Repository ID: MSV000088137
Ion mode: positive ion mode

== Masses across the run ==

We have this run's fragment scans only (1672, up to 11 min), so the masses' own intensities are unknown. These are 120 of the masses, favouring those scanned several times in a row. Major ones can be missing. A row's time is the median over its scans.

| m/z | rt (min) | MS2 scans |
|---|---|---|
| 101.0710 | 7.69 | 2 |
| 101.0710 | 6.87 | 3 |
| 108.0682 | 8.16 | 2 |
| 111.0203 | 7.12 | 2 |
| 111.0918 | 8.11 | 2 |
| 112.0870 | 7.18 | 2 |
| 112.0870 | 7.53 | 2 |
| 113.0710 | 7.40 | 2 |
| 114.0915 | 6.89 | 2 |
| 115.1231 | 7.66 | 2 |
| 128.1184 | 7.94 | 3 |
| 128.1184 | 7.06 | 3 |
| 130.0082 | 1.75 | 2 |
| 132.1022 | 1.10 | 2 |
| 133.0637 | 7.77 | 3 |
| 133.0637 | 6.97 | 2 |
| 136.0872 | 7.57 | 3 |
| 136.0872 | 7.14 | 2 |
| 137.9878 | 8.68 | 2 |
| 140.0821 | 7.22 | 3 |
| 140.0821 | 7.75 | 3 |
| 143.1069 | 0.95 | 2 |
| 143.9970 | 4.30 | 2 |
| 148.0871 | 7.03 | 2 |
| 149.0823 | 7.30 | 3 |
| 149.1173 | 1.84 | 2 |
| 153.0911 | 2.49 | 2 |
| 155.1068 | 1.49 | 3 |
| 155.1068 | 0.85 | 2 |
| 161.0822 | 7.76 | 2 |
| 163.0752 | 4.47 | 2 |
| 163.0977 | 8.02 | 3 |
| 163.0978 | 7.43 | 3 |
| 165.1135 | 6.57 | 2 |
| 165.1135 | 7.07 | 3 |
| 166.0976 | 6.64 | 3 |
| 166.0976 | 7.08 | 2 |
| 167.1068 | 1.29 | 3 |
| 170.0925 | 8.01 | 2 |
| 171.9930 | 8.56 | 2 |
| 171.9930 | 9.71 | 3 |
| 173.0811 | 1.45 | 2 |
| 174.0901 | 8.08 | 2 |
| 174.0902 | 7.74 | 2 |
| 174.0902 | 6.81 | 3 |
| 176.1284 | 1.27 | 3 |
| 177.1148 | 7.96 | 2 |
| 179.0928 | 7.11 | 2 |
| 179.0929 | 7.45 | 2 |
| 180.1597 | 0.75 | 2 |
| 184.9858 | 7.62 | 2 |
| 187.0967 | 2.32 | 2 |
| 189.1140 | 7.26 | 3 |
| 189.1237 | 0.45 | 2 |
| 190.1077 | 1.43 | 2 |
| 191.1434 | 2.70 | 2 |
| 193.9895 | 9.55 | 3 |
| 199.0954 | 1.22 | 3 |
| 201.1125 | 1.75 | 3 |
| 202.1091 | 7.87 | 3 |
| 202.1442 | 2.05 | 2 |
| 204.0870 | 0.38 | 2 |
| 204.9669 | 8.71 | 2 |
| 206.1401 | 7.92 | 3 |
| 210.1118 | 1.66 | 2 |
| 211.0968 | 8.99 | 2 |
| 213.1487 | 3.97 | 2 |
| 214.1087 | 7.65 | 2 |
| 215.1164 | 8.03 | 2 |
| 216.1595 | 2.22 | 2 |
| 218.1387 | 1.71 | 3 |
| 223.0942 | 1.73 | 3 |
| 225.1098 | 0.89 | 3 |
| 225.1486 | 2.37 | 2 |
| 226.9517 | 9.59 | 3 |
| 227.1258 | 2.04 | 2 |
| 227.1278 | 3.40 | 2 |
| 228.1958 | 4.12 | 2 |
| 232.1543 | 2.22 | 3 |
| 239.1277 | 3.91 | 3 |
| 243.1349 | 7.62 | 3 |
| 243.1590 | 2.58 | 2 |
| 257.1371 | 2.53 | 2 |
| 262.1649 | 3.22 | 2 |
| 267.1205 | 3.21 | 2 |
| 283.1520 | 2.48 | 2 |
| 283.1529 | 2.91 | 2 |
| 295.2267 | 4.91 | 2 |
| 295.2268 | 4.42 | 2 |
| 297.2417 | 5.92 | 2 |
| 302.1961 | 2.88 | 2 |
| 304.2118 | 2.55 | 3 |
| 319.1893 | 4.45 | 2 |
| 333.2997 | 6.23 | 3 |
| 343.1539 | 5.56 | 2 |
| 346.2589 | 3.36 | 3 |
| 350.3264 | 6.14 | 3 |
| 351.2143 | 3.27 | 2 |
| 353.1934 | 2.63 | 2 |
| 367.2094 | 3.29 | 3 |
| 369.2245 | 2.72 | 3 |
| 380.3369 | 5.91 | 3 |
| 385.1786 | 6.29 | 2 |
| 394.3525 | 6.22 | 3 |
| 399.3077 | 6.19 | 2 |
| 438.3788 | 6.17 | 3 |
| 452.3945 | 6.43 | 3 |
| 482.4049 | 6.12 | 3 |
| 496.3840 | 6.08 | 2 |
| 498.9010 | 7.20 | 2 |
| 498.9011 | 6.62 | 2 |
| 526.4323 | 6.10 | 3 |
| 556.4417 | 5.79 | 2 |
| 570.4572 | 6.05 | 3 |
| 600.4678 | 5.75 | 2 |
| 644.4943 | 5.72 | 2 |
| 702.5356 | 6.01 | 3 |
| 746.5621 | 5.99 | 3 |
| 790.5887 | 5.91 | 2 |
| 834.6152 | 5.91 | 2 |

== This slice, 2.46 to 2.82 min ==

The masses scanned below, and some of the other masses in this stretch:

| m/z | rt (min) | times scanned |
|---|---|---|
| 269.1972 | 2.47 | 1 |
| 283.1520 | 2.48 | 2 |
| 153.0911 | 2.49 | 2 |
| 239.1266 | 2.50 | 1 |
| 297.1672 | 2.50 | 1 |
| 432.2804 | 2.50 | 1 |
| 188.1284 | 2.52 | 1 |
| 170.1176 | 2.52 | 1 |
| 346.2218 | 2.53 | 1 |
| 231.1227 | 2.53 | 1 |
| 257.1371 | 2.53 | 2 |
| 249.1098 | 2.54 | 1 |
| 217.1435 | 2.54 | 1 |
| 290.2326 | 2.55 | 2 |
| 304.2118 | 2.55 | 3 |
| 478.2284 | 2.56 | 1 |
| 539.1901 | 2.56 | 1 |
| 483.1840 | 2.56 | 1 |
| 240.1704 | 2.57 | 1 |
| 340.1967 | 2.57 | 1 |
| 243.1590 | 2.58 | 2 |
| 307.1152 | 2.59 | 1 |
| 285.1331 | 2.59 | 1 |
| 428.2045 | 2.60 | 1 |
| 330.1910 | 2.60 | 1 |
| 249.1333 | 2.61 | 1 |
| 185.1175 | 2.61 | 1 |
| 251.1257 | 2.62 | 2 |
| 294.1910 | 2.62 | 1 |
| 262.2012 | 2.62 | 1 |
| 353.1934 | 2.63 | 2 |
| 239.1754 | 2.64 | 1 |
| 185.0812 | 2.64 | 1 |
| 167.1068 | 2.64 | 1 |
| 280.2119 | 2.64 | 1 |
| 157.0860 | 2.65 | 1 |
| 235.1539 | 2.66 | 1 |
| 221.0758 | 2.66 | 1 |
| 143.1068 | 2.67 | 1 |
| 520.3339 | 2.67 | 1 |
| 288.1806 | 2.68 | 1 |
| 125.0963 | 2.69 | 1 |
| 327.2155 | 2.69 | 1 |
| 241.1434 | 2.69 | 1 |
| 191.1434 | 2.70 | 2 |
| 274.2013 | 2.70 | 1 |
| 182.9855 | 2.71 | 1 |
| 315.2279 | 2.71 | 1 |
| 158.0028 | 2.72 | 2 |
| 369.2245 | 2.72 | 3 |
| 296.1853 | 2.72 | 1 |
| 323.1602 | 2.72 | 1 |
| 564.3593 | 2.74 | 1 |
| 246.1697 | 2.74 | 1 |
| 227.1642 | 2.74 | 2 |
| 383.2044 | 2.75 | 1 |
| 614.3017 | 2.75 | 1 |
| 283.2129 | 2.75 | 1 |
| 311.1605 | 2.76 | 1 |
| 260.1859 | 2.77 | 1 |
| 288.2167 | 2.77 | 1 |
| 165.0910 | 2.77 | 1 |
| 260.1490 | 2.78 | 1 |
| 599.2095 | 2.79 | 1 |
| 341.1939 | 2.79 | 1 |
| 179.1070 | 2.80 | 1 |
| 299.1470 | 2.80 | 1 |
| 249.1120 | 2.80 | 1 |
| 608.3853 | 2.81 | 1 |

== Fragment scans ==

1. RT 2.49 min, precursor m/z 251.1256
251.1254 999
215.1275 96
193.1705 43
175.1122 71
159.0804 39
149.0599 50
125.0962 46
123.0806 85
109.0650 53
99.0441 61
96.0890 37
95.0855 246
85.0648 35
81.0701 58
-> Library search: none. No confident formula. Small ions: 125.0962 C8H13O+, 123.0806 C8H11O+, 109.0650 C7H9O+, 99.0441 C5H7O2+, 95.0855 C7H11+, 85.0648 C5H9O+, 81.0701 C6H9+.

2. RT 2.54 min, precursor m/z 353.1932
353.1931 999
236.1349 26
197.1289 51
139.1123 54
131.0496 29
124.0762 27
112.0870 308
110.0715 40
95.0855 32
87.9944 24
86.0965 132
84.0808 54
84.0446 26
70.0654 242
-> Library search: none. Ranked ion formulas (unconfirmed): C15H25N6O4+ 0.31. Small ions: 139.1123 C9H15O+, 124.0762 C7H10NO+, 112.0870 C5H10N3+, 110.0715 C5H8N3+, 95.0855 C7H11+, 86.0965 C5H12N+, 84.0808 C5H10N+, 84.0446 C4H6NO+, 70.0654 C4H8N+. Often a marker: 86.0965 (leucine or isoleucine immonium), 84.0808 (lysine or pipecolate immonium), 70.0654 (proline immonium); isomers are possible.

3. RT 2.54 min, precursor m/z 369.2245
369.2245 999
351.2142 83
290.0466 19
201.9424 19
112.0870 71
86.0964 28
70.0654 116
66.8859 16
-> Best ion formula, uncertain: C16H29N6O4+. Estimated probability 0.57.
Peaks: 70.0654 C4H8N+ | 86.0964 C5H12N+ | 112.0870 C5H10N3+ | 351.2142 C16H27N6O3+ loss of H2O | 369.2245 precursor
Structure candidates for C16H28N6O4 [M+H]+, most likely first: H-arg-pro-pro-oh sulfate salt, NC(N)=NCCCC(N)C(=O)N1CCCC1C(=O)N1CCCC1C(=O)O, p=46% | something else, p=54%

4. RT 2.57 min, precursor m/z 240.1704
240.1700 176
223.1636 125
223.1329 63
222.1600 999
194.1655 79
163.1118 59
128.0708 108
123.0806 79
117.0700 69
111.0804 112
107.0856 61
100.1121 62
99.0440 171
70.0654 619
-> C12H22N3O2+; most likely C12H21N3O2 as [M+H]+. No structure assigned. Estimated probability 0.84.
Peaks: 70.0654 C4H8N+ loss of C8H14N2O2 | 99.0440 C5H7O2+ loss of C7H15N3 | 100.1121 C6H14N+ loss of C6H8N2O2 | 107.0856 C8H11+ loss of C4H11N3O2 | 111.0804 C7H11O+ loss of C5H11N3O | 117.0700 C9H9+ | 123.0806 C8H11O+ loss of C4H11N3O | 128.0708 C6H10NO2+ loss of C6H12N2 | 163.1118 C11H15O+ loss of CH7N3O | 194.1655 C11H20N3+ loss of CH2O2 | 222.1600 C12H20N3O+ loss of H2O | 240.1700 precursor

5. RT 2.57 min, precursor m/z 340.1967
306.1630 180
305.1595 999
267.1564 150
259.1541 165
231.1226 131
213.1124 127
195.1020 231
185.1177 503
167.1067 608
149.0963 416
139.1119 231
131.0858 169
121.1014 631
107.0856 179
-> C14H30NO8+; most likely C14H26O8 as [M+NH4]+. No structure assigned. Estimated probability 0.98.
Peaks: 107.0856 C8H11+ | 121.1014 C9H13+ | 131.0858 C10H11+ | 139.1119 C9H15O+ | 149.0963 C10H13O+ | 167.1067 C10H15O2+ | 185.1177 C10H17O3+ | 195.1020 C11H15O3+ | 213.1124 C11H17O4+ | 231.1226 C11H19O5+ | 259.1541 C13H23O5+ | 305.1595 C14H25O7+ loss of H2O + NH3

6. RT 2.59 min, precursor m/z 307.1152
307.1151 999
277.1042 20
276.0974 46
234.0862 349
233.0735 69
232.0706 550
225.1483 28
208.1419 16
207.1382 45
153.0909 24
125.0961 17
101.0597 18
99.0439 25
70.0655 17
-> C14H20NaO6+; most likely C14H20O6 as [M+Na]+. No structure assigned. Estimated probability 0.85.
Peaks: 99.0439 C5H7O2+ | 153.0909 C9H13O2+ loss of C5H7NaO4 | 232.0706 C11H13NaO4+• | 234.0862 C11H15NaO4+• | 307.1151 precursor
Structure candidates for C14H20O6 [M+Na]+, most likely first: COc1cc(C=CCO)cc(OC)c1OC(CO)CO, p=10% | something else, p=90%

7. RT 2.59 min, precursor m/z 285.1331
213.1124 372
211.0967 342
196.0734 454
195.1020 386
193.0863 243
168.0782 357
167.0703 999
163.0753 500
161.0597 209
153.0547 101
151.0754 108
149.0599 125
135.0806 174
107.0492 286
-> Appears at about the same time as scan 6, and the two masses fit one molecule, C14H20O6, as [M+Na]+ there and [M+H]+ here. The ion is then C14H21O6+.
Peaks: 107.0492 C7H7O+ loss of C7H14O5 | 135.0806 C9H11O+ loss of C5H10O5 | 149.0599 C9H9O2+ loss of C5H12O4 | 151.0754 C9H11O2+ loss of C5H10O4 | 153.0547 C8H9O3+ loss of C6H12O3 | 163.0753 C10H11O2+ loss of C4H10O4 | 167.0703 C9H11O3+ loss of C5H10O3 | 168.0782 C9H12O3+• | 193.0863 C11H13O3+ loss of C3H8O3 | 195.1020 C11H15O3+ loss of C3H6O3 | 196.0734 C10H12O4+• | 211.0967 C11H15O4+ loss of C3H6O2 | 213.1124 C11H17O4+ loss of C3H4O2

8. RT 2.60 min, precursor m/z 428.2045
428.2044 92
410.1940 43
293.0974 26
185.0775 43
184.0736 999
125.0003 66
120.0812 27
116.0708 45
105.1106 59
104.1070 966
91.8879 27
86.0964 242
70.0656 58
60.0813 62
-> Probably LPC 9:1;O2, C17H34NO9P, as [M+H]+. Estimated probability 0.77.
Peaks: 60.0813 C3H10N+ | 70.0656 C4H8N+ | 86.0964 C5H12N+ | 104.1070 C5H14NO+ | 116.0708 C5H10NO2+ | 125.0003 C2H6O4P+ | 184.0736 C5H15NO4P+ | 410.1940 C17H33NO8P+ loss of H2O | 428.2044 precursor

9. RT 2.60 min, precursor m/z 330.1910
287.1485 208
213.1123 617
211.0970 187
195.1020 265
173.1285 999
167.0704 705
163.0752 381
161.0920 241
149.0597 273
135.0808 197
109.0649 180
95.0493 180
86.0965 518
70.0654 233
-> Best ion formula, uncertain: C16H28NO6+. Estimated probability 0.69.
Peaks: 70.0654 C4H8N+ | 86.0965 C5H12N+ | 95.0493 C6H7O+ | 109.0649 C7H9O+ | 135.0808 C9H11O+ loss of C7H17NO5 | 149.0597 C9H9O2+ | 163.0752 C10H11O2+ | 167.0704 C9H11O3+ loss of C7H17NO3 | 195.1020 C11H15O3+ loss of C5H13NO3 | 211.0970 C11H15O4+ loss of C5H13NO2 | 213.1123 C11H17O4+ loss of C5H11NO2 | 287.1485 C14H23O6+ loss of C2H5N

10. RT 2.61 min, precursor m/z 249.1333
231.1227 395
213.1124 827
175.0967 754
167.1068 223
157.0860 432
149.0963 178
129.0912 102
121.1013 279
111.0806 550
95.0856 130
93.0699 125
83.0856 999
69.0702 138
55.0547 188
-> A weak lead: MG 8:1;O2, C11H20O6, [M+H]+. Estimated probability 0.56.
Peaks: 55.0547 C4H7+ loss of C7H14O6 | 69.0702 C5H9+ loss of C6H12O6 | 83.0856 C6H11+ loss of C5H10O6 | 93.0699 C7H9+ | 95.0856 C7H11+ loss of C4H10O6 | 111.0806 C7H11O+ loss of C4H10O5 | 121.1013 C9H13+ | 129.0912 C7H13O2+ loss of C4H8O4 | 149.0963 C10H13O+ | 157.0860 C8H13O3+ loss of C3H8O3 | 167.1068 C10H15O2+ | 175.0967 C8H15O4+ loss of C3H6O2 | 213.1124 C11H17O4+ loss of 2 H2O | 231.1227 C11H19O5+ loss of H2O

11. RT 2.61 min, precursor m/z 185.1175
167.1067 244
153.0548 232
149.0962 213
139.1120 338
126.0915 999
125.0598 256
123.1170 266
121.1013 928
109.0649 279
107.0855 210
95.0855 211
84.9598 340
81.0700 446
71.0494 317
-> C10H17O3+; most likely C10H16O3 as [M+H]+. No structure assigned. Estimated probability 0.84.
Peaks: 71.0494 C4H7O+ loss of C6H10O2 | 81.0700 C6H9+ loss of C4H8O3 | 95.0855 C7H11+ loss of C3H6O3 | 107.0855 C8H11+ loss of C2H6O3 | 109.0649 C7H9O+ loss of C3H8O2 | 121.1013 C9H13+ loss of CH2O2 + H2O | 123.1170 C9H15+ loss of CH2O3 | 125.0598 C7H9O2+ loss of C3H8O | 139.1120 C9H15O+ loss of CH2O2 | 149.0962 C10H13O+ loss of 2 H2O | 167.1067 C10H15O2+ loss of H2O

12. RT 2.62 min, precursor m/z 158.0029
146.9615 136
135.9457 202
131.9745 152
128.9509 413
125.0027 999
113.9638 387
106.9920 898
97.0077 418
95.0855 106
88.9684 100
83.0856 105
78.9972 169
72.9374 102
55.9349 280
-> Probably not a sample metabolite as such: iron adduct ion, FeC5H10O2+. This scan alone may not settle the call. Estimated probability 0.95.

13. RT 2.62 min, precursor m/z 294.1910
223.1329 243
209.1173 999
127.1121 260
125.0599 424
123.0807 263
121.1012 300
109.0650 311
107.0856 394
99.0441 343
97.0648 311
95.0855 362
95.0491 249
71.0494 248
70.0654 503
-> Best ion formula, uncertain: C13H28NO6+. This scan alone may not settle the call. Estimated probability 0.80.
Peaks: 71.0494 C4H7O+ | 95.0491 C6H7O+ | 95.0855 C7H11+ | 97.0648 C6H9O+ | 99.0441 C5H7O2+ | 107.0856 C8H11+ | 109.0650 C7H9O+ | 121.1012 C9H13+ | 123.0807 C8H11O+ | 125.0599 C7H9O2+ | 127.1121 C8H15O+ loss of C5H13NO5 | 209.1173 C12H17O3+ | 223.1329 C13H19O3+

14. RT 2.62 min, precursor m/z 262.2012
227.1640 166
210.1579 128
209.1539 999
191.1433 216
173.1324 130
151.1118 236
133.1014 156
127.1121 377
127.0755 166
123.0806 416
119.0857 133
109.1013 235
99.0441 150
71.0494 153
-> C13H28NO4+; most likely C13H24O4 as [M+NH4]+. No structure assigned. Estimated probability 0.90.
Peaks: 71.0494 C4H7O+ loss of C9H21NO3 | 99.0441 C5H7O2+ | 109.1013 C8H13+ | 119.0857 C9H11+ | 123.0806 C8H11O+ | 127.0755 C7H11O2+ | 127.1121 C8H15O+ loss of C5H13NO3 | 133.1014 C10H13+ | 151.1118 C10H15O+ | 173.1324 C13H17+ | 191.1433 C13H19O+ | 209.1539 C13H21O2+ loss of 2 H2O + NH3 | 227.1640 C13H23O3+ loss of H2O + NH3

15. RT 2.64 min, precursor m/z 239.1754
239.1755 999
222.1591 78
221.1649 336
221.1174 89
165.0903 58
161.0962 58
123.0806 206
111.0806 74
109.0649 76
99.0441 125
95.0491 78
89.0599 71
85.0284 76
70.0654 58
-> C13H23N2O2+; most likely C13H22N2O2 as [M+H]+. No structure assigned. Estimated probability 0.73.
Peaks: 70.0654 C4H8N+ loss of C9H15NO2 | 85.0284 C4H5O2+ loss of C9H18N2 | 95.0491 C6H7O+ loss of C7H16N2O | 99.0441 C5H7O2+ loss of C8H16N2 | 109.0649 C7H9O+ loss of C6H14N2O | 111.0806 C7H11O+ loss of C6H12N2O | 123.0806 C8H11O+ loss of C5H12N2O | 161.0962 C11H13O+ | 165.0903 C10H13O2+ loss of C3H10N2 | 221.1649 C13H21N2O+ loss of H2O | 239.1755 precursor

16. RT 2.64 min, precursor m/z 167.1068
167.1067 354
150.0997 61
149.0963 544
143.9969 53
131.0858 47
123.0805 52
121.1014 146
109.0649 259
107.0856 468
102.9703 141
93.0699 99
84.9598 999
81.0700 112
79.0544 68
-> Elutes with scan 11, and together they fit one molecule, C10H16O3, as [M+H]+ there and [M+H-H2O]+ here. So this ion is probably C10H15O2+.
Peaks: 79.0544 C6H7+ loss of C4H8O2 | 81.0700 C6H9+ loss of C4H6O2 | 93.0699 C7H9+ loss of C3H6O2 | 107.0856 C8H11+ loss of C2H4O2 | 109.0649 C7H9O+ loss of C3H6O | 121.1014 C9H13+ loss of CH2O2 | 123.0805 C8H11O+ loss of C2H4O | 131.0858 C10H11+ loss of 2 H2O | 149.0963 C10H13O+ loss of H2O | 167.1067 precursor

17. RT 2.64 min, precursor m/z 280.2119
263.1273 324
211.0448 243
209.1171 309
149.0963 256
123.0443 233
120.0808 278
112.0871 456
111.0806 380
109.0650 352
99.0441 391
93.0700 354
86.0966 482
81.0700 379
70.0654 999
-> Composition C13H30NO5+; not identified further. Another ion of the same compound would help confirm this. Estimated probability 0.92.
Peaks: 70.0654 C4H8N+ | 81.0700 C6H9+ | 86.0966 C5H12N+ loss of C8H18O5 | 93.0700 C7H9+ | 99.0441 C5H7O2+ | 109.0650 C7H9O+ | 111.0806 C7H11O+ | 120.0808 C8H10N+ | 123.0443 C7H7O2+ | 149.0963 C10H13O+

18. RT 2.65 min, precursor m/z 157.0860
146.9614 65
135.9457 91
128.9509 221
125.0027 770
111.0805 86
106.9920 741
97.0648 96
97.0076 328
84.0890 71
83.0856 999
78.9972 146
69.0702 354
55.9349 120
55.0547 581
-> C8H13O3+; most likely C8H12O3 as [M+H]+. No structure assigned. Much of the strong signal is not assigned to this ion.

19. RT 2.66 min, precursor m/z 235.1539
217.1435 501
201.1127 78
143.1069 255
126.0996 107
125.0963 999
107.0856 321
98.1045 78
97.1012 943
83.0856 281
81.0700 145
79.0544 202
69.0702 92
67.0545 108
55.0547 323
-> A weak lead: MG 8:0;O, C11H22O5, [M+H]+. Estimated probability 0.76.
Peaks: 55.0547 C4H7+ loss of C7H16O5 | 67.0545 C5H7+ | 69.0702 C5H9+ loss of C6H14O5 | 79.0544 C6H7+ | 81.0700 C6H9+ | 83.0856 C6H11+ loss of C5H12O5 | 97.1012 C7H13+ loss of C4H10O5 | 107.0856 C8H11+ | 125.0963 C8H13O+ | 143.1069 C8H15O2+ loss of C3H8O3 | 201.1127 C10H17O4+ | 217.1435 C11H21O4+ loss of H2O

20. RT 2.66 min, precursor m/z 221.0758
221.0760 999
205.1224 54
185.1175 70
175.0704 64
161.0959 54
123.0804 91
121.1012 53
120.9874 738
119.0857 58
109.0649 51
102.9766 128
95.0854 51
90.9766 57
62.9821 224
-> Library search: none. No confident formula. Small ions: 121.1012 C9H13+, 119.0857 C9H11+, 109.0649 C7H9O+, 95.0854 C7H11+.

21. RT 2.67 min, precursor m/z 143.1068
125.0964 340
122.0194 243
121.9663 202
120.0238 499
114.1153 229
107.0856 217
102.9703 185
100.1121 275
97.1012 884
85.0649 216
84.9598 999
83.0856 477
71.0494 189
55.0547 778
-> Composition C8H15O2+; not identified further. May be an in-source fragment. Estimated probability 1.00.
Peaks: 55.0547 C4H7+ loss of C4H8O2 | 71.0494 C4H7O+ loss of C4H8O | 83.0856 C6H11+ loss of C2H4O2 | 85.0649 C5H9O+ loss of C3H6O | 97.1012 C7H13+ loss of CH2O2 | 107.0856 C8H11+ loss of 2 H2O | 125.0964 C8H13O+ loss of H2O

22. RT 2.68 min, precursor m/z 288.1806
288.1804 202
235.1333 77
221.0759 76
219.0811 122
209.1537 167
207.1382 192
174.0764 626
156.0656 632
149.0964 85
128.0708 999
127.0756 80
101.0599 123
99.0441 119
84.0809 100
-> C14H26NO5+; most likely C14H25NO5 as [M+H]+. No structure assigned. Estimated probability 0.83.
Peaks: 84.0809 C5H10N+ | 99.0441 C5H7O2+ loss of C9H19NO3 | 101.0599 C5H9O2+ loss of C9H17NO3 | 127.0756 C7H11O2+ loss of C7H15NO3 | 128.0708 C6H10NO2+ loss of C8H16O3 | 149.0964 C10H13O+ | 156.0656 C7H10NO3+ loss of C7H16O2 | 174.0764 C7H12NO4+ loss of C7H14O | 207.1382 C13H19O2+ | 209.1537 C13H21O2+ loss of CH5NO3 | 235.1333 C14H19O3+ loss of 2 H2O + NH3 | 288.1804 precursor

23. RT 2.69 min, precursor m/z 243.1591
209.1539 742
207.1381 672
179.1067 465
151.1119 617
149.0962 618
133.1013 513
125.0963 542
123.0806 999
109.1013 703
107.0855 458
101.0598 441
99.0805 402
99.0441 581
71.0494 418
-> C13H23O4+; most likely C13H22O4 as [M+H]+. No structure assigned. Estimated probability 0.84.
Peaks: 71.0494 C4H7O+ loss of C9H16O3 | 99.0441 C5H7O2+ loss of C8H16O2 | 99.0805 C6H11O+ loss of C7H12O3 | 101.0598 C5H9O2+ loss of C8H14O2 | 107.0855 C8H11+ loss of C5H12O4 | 109.1013 C8H13+ loss of C5H10O4 | 123.0806 C8H11O+ loss of C5H12O3 | 125.0963 C8H13O+ loss of C5H10O3 | 133.1013 C10H13+ | 149.0962 C10H13O+ | 151.1119 C10H15O+ loss of C3H8O3 | 179.1067 C11H15O2+ | 207.1381 C13H19O2+ loss of 2 H2O

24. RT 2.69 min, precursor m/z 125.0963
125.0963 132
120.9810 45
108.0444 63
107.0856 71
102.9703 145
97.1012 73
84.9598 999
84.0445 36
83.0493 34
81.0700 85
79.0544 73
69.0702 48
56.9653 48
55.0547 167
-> Best ion formula, uncertain: C8H13O+. May be an in-source fragment. Much of the strong signal is not assigned to this ion.

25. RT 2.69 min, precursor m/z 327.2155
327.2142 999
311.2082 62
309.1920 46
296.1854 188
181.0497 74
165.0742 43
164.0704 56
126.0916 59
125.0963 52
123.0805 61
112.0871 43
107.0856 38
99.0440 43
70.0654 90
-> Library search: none. No confident formula. Small ions: 126.0916 C7H12NO+, 125.0963 C8H13O+, 123.0805 C8H11O+, 112.0871 C5H10N3+, 107.0856 C8H11+, 99.0440 C5H7O2+, 70.0654 C4H8N+. Often a marker: 70.0654 (proline immonium); isomers are possible.

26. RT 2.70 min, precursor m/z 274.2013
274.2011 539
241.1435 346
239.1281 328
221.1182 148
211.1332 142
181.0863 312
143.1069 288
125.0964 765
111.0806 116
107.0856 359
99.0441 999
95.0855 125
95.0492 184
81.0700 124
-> C14H28NO4+; most likely C14H24O4 as [M+NH4]+. No structure assigned. Estimated probability 0.80.
Peaks: 81.0700 C6H9+ loss of C8H19NO4 | 95.0492 C6H7O+ | 95.0855 C7H11+ loss of C7H17NO4 | 99.0441 C5H7O2+ loss of C9H21NO2 | 107.0856 C8H11+ | 111.0806 C7H11O+ loss of C7H17NO3 | 125.0964 C8H13O+ loss of C6H15NO3 | 143.1069 C8H15O2+ loss of C6H13NO2 | 211.1332 C12H19O3+ | 274.2011 precursor

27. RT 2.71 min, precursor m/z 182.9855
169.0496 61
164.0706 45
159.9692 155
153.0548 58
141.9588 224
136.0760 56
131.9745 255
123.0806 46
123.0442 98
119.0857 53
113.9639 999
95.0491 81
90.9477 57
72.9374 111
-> Reads as inorganic or metal-containing ion. Estimated probability 0.80.

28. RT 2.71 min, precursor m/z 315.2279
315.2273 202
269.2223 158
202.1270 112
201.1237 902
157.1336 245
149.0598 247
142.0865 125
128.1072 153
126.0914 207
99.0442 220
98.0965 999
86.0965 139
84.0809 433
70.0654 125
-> Best ion formula, uncertain: C16H31N2O4+. Estimated probability 0.81.
Peaks: 70.0654 C4H8N+ | 84.0809 C5H10N+ | 86.0965 C5H12N+ | 98.0965 C6H12N+ | 99.0442 C5H7O2+ | 126.0914 C7H12NO+ loss of C9H19NO3 | 128.1072 C7H14NO+ loss of C9H17NO3 | 142.0865 C7H12NO2+ loss of C9H19NO2 | 149.0598 C9H9O2+ | 157.1336 C8H17N2O+ loss of C8H14O3 | 201.1237 C9H17N2O3+ loss of C7H14O | 269.2223 C15H29N2O2+ loss of CH2O2 | 315.2273 precursor

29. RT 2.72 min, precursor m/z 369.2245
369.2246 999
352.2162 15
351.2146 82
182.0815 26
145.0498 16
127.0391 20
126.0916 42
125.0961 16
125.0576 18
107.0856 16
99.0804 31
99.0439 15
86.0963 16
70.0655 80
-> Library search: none. No confident formula. Neutral losses: H2O to 351.2146. Small ions: 145.0498 C6H9O4+, 127.0391 C6H7O3+, 126.0916 C7H12NO+, 125.0961 C8H13O+, 107.0856 C8H11+, 99.0804 C6H11O+, 99.0439 C5H7O2+, 86.0963 C5H12N+, 70.0655 C4H8N+. Often a marker: 86.0963 (leucine or isoleucine immonium), 70.0655 (proline immonium); isomers are possible.

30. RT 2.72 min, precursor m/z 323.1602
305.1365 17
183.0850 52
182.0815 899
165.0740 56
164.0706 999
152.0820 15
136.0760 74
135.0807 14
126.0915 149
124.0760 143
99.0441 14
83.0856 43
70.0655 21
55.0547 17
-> Best ion formula, uncertain: C16H23N2O5+. Estimated probability 0.51.
Peaks: 83.0856 C6H11+ | 124.0760 C7H10NO+ loss of C9H13NO4 | 126.0915 C7H12NO+ loss of C9H11NO4 | 136.0760 C8H10NO+ loss of C8H13NO4 | 164.0706 C9H10NO2+ loss of C7H13NO3 | 182.0815 C9H12NO3+ loss of C7H11NO2

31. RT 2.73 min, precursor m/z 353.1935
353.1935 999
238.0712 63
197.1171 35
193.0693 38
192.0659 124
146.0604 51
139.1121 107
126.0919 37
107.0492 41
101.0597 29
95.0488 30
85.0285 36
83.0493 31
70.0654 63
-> Best ion formula, uncertain: C22H26NO3+. What was isolated is the M+1 isotope of that ion. Estimated probability 0.63.

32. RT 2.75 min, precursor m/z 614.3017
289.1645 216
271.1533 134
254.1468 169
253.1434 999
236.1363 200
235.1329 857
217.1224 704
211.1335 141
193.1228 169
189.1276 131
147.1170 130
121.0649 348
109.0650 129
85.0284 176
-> C26H48NO15+; most likely C26H44O15 as [M+NH4]+. No structure assigned. Estimated probability 0.99.
Peaks: 85.0284 C4H5O2+ | 109.0650 C7H9O+ | 121.0649 C8H9O+ | 147.1170 C11H15+ | 189.1276 C13H17O+ | 193.1228 C12H17O2+ | 211.1335 C12H19O3+ | 217.1224 C14H17O2+ | 235.1329 C14H19O3+ | 253.1434 C14H21O4+ | 271.1533 C14H23O5+ | 289.1645 C14H25O6+

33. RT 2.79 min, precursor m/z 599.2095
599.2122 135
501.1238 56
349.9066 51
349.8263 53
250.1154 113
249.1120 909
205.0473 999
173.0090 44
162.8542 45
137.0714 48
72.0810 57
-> C29H36NaO12+; most likely C29H36O12 as [M+Na]+. No structure assigned. Estimated probability 0.94.
Peaks: 173.0090 C6H5O6+ | 205.0473 C9H10NaO4+ | 249.1120 C14H17O4+ | 599.2122 precursor

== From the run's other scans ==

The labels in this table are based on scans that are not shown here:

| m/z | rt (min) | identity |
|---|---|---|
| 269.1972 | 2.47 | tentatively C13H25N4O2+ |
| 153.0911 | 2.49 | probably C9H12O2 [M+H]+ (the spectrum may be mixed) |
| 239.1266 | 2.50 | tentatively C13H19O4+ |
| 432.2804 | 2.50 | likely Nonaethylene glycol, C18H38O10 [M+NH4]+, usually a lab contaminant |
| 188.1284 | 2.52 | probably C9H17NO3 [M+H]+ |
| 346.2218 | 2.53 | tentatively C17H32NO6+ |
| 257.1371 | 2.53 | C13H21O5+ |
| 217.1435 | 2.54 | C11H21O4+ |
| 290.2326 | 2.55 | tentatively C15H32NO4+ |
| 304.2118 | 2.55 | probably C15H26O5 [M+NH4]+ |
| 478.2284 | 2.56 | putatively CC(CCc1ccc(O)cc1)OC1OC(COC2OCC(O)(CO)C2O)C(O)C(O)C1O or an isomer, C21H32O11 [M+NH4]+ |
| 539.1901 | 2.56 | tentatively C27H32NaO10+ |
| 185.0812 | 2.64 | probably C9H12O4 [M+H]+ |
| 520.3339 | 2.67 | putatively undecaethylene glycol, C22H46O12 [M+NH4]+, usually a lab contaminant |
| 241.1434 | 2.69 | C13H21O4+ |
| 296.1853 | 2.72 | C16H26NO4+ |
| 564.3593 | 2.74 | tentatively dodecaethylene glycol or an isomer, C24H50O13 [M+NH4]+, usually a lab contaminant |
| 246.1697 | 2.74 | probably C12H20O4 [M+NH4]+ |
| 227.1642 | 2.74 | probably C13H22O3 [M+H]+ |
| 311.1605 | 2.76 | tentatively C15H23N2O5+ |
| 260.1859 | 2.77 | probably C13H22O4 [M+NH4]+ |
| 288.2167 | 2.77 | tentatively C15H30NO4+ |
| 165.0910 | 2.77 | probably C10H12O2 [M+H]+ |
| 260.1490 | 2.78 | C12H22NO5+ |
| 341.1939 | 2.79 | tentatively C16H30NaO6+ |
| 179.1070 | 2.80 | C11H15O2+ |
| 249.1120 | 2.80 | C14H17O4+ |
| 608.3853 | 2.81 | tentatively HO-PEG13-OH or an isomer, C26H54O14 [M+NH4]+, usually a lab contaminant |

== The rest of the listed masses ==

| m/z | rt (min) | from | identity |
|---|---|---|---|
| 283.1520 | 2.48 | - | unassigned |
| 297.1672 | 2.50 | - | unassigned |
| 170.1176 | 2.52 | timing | probably [M+NH4]+ of the molecule that gives 153.0911 (C9H12O2) |
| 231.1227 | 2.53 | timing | probably [M+H-H2O]+ of the molecule that gives 249.1333 (tentatively MG 8:1;O2) |
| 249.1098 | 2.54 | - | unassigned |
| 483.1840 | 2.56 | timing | probably [M+Na]+ of the molecule that gives 478.2284 (C21H32O11) |
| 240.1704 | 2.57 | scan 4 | probably C12H21N3O2 [M+H]+ |
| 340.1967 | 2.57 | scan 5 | probably C14H26O8 [M+NH4]+ |
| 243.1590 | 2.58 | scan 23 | probably C13H22O4 [M+H]+ |
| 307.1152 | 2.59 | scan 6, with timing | probably [M+Na]+ of the molecule that gives 285.1331 (C14H20O6) |
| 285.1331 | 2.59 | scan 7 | probably C14H20O6 [M+H]+ |
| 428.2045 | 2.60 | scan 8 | likely LPC 9:1;O2, C17H34NO9P [M+H]+ |
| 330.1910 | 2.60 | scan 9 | tentatively C16H28NO6+ |
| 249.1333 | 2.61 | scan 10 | tentatively MG 8:1;O2, C11H20O6 [M+H]+ |
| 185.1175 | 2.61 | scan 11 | probably C10H16O3 [M+H]+ |
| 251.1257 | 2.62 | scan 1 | unassigned |
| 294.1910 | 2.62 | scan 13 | tentatively C13H28NO6+ |
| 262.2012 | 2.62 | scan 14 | probably C13H24O4 [M+NH4]+ |
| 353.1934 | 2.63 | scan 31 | perhaps an isotope peak of C22H26NO3+ |
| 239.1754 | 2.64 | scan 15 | probably C13H22N2O2 [M+H]+ |
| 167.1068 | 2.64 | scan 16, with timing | probably [M+H-H2O]+ of the molecule that gives 185.1175 (C10H16O3) |
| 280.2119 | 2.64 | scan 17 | probably C13H30NO5+ |
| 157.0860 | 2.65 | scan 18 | probably C8H12O3 [M+H]+ (the spectrum may be mixed) |
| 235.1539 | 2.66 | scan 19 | tentatively MG 8:0;O, C11H22O5 [M+H]+ |
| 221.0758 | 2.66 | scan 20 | unassigned |
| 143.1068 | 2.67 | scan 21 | C8H15O2+ |
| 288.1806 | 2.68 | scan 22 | probably C14H25NO5 [M+H]+ |
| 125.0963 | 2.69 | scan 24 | tentatively C8H13O+ (the spectrum may be mixed) |
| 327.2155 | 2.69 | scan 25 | unassigned |
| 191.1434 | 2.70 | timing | probably [M+H-2H2O]+ of the molecule that gives 227.1642 (C13H22O3) |
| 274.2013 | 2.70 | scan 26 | probably C14H24O4 [M+NH4]+ |
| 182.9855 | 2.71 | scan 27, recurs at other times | probably an inorganic or metal-containing ion (perhaps background, or a peak's tail) |
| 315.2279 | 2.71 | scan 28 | tentatively C16H31N2O4+ |
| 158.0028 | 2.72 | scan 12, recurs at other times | probably an iron adduct ion (perhaps background, or a peak's tail) |
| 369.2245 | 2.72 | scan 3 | tentatively C16H29N6O4+ |
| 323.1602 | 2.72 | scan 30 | tentatively C16H23N2O5+ |
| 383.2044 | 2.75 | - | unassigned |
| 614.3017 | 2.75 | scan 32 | probably C26H44O15 [M+NH4]+ |
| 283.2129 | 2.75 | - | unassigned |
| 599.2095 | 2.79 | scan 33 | probably C29H36O12 [M+Na]+ |
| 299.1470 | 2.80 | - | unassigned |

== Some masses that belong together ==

- At 2.49 min, 2 masses probably come from one molecule, C9H12O2: 153.0911 [M+H]+ and 170.1176 [M+NH4]+.
- At 2.56 min, 2 masses probably come from one molecule, putatively CC(CCc1ccc(O)cc1)OC1OC(COC2OCC(O)(CO)C2O)C(O)C(O)C1O or an isomer (C21H32O11): 478.2284 [M+NH4]+ and 483.1840 [M+Na]+.
- At 2.59 min, 2 masses probably come from one molecule, C14H20O6: 285.1331 [M+H]+ and 307.1152 [M+Na]+.
- At 2.61 min, 2 masses probably come from one molecule, tentatively MG 8:1;O2 (C11H20O6): 249.1333 [M+H]+ and 231.1227 [M+H-H2O]+.
- At 2.61 min, 2 masses probably come from one molecule, C10H16O3: 185.1175 [M+H]+ and 167.1068 [M+H-H2O]+.
- At 2.74 min, 2 masses probably come from one molecule, C13H22O3: 227.1642 [M+H]+ and 191.1434 [M+H-2H2O]+.